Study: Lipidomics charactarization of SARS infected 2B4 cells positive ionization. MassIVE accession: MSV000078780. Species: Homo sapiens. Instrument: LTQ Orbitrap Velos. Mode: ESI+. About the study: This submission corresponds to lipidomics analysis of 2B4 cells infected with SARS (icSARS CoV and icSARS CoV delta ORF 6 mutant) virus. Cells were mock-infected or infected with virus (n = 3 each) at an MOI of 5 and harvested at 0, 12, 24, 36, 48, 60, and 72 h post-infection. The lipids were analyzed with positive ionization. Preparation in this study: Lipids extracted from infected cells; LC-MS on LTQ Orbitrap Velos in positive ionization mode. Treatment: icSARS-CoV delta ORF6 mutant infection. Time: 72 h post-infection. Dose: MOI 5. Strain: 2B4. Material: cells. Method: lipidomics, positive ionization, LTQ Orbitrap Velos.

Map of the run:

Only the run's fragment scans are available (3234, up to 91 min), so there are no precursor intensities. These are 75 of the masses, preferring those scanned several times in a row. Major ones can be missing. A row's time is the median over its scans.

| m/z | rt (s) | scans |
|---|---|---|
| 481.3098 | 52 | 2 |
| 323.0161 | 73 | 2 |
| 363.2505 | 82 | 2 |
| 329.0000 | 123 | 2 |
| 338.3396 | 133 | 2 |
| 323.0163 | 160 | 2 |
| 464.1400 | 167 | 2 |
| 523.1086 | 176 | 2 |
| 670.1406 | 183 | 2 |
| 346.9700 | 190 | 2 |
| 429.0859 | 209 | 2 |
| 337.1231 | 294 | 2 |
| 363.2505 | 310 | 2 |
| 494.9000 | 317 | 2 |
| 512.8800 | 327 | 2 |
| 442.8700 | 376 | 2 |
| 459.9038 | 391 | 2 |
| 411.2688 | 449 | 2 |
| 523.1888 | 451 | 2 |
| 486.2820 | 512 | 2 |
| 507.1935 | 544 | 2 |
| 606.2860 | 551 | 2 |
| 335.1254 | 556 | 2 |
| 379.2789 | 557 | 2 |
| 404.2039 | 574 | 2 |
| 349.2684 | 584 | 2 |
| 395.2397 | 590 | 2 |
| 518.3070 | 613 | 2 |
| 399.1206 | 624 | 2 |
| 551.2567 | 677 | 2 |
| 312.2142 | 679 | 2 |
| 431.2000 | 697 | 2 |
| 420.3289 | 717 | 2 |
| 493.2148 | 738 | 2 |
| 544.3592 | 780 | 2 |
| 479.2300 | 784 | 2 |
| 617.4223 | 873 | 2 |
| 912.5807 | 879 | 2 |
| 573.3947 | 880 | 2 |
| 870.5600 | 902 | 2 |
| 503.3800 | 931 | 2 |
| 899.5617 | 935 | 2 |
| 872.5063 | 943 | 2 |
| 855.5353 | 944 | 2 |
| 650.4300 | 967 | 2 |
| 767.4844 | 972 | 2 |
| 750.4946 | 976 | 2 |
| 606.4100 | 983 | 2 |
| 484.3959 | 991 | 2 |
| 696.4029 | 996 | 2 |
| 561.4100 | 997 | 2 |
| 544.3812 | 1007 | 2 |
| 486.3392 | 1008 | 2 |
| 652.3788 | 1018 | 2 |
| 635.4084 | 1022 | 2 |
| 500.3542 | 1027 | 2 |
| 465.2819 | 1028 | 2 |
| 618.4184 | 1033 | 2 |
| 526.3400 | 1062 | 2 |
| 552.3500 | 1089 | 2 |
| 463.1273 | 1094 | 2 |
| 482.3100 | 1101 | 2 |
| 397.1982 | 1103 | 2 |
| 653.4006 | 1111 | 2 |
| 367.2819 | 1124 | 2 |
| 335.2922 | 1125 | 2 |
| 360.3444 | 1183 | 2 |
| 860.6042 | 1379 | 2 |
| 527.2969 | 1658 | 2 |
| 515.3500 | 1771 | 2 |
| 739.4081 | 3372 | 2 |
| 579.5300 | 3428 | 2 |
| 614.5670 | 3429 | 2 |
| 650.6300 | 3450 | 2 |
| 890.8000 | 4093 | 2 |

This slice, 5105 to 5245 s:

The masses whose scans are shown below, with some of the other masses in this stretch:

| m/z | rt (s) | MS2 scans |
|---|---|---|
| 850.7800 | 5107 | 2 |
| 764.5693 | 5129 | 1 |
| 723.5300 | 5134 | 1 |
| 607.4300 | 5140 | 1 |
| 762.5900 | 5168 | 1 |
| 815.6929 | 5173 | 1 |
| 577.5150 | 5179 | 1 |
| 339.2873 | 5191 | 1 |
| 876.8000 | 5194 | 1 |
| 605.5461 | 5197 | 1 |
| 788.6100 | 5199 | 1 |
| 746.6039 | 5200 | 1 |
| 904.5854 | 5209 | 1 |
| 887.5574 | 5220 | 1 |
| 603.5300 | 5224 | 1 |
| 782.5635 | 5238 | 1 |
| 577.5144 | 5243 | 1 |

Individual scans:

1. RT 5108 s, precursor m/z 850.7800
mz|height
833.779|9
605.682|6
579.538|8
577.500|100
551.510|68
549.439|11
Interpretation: Best ion formula, uncertain: C53H104NO6+.
Peaks:
- 579.538 C37H71O4+

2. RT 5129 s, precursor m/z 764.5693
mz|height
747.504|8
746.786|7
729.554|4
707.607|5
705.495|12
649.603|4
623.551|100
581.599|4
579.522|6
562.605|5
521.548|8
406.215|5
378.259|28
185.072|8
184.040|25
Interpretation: Neutral losses: C3H9N to 705.495, C2H8NO4P to 623.551. No formula scored well. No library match.

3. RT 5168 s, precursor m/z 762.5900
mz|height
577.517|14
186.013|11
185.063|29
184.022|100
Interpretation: Best ion formula, uncertain: C44H81N3O5P+. Another ion of the same compound would help confirm this. Much of the strong signal is not assigned to this ion.

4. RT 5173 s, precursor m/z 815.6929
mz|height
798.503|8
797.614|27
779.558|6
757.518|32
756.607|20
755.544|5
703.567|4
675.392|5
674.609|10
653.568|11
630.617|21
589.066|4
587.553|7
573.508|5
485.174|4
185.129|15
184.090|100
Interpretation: Best ion formula, uncertain: C47H96N2O6P+. This scan alone may not settle the call. Much of the strong signal is not assigned to this ion.

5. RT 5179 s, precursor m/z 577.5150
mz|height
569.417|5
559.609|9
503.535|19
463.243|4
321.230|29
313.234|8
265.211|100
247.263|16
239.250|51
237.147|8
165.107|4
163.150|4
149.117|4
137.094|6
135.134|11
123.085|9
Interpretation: Best ion formula, uncertain: C37H69O4+. This scan alone may not settle the call.

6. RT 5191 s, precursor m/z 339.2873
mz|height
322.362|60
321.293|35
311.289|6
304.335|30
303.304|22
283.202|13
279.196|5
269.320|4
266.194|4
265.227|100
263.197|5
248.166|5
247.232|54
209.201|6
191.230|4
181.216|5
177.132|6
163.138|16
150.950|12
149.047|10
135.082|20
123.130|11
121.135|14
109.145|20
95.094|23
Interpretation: Ion formula C21H39O3+; adduct and structure open. This scan alone may not settle the call. Much of the strong signal is not assigned to this ion.

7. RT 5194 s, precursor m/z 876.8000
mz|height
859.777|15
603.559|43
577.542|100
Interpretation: Best ion formula, uncertain: C55H106NO6+. This scan alone may not settle the call.
Peaks:
- 603.559 C36H75O6+
- 859.777 C55H103O6+

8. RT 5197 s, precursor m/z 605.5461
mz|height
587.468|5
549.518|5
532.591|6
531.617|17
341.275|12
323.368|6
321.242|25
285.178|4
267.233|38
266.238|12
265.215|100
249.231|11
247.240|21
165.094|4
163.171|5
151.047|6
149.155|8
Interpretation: Ion C39H73O4+, likely [M+H-H2O]+ of C39H74O5; structure open. This scan alone may not settle the call.
Peaks:
- 247.240 C18H31+
- 265.215 C17H29O2+
- 267.233 C17H31O2+
- 321.242 C20H33O3+
- 323.368 C23H47+
- 549.518 C36H69O3+

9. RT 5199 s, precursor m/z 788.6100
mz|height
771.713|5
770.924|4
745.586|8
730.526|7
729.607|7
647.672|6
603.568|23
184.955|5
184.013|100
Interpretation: Best ion formula, uncertain: C44H87NO8P+. This scan alone may not settle the call.
Peaks:
- 603.568 C40H75O3+

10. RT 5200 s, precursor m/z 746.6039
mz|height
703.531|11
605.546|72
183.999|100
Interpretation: Formula candidates: C42H85NO7P+, score 0.47. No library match.

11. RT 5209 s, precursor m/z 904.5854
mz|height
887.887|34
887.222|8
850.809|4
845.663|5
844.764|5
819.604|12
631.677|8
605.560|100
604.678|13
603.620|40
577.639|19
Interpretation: Tentatively the lipid PI 38:4 (C47H83O13P, [M+NH4]+).

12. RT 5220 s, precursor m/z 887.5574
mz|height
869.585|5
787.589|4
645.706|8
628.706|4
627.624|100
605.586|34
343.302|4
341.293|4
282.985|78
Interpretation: Best ion formula, uncertain: C47H84O13P+. This scan alone may not settle the call.
Peaks:
- 605.586 C40H77O3+

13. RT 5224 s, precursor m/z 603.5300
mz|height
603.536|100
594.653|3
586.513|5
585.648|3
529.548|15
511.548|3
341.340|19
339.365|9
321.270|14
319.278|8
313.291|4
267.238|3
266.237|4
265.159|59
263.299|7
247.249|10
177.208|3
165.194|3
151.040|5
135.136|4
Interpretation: Ion formula C39H71O4+; adduct and structure open. This scan alone may not settle the call.

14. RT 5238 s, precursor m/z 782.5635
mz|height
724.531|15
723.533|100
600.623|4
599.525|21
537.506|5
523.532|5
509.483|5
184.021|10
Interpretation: Probably PC 34:1, C42H82NO8P, as [M+Na]+. This scan alone may not settle the call.

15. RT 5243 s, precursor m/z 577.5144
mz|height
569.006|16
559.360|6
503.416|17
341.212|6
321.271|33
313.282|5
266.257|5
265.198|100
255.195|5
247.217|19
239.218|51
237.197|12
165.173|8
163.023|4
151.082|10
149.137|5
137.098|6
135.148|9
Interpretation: Best ion formula, uncertain: C37H69O4+. This scan alone may not settle the call.

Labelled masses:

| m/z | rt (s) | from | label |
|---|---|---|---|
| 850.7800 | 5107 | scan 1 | tentatively C53H104NO6+ |
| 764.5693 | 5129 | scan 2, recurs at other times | unknown (perhaps background, or a peak's tail) |
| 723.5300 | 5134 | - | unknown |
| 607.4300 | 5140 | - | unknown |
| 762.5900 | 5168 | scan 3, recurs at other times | tentatively C44H81N3O5P+ (the spectrum may be mixed) (perhaps background, or a peak's tail) |
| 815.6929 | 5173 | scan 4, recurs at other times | tentatively C47H96N2O6P+ (the spectrum may be mixed) (perhaps background, or a peak's tail) |
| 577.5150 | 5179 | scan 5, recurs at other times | tentatively C37H69O4+ (perhaps background, or a peak's tail) |
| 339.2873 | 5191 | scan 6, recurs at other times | probably C21H39O3+ (the spectrum may be mixed) (perhaps background, or a peak's tail) |
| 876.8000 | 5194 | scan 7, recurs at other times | tentatively C55H106NO6+ (perhaps background, or a peak's tail) |
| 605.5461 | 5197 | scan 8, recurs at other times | probably C39H74O5 [M+H-H2O]+ (perhaps background, or a peak's tail) |
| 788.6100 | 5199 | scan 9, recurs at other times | tentatively C44H87NO8P+ (perhaps background, or a peak's tail) |
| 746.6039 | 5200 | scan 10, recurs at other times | unknown (perhaps background, or a peak's tail) |
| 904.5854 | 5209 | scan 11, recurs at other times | tentatively PI 38:4, C47H83O13P [M+NH4]+ (perhaps background, or a peak's tail) |
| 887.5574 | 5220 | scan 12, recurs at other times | tentatively C47H84O13P+ (perhaps background, or a peak's tail) |
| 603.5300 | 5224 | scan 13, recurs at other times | probably C39H71O4+ (perhaps background, or a peak's tail) |
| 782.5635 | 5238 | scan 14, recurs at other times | likely PC 34:1, C42H82NO8P [M+Na]+ (perhaps background, or a peak's tail) |
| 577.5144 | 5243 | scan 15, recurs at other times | tentatively C37H69O4+ (perhaps background, or a peak's tail) |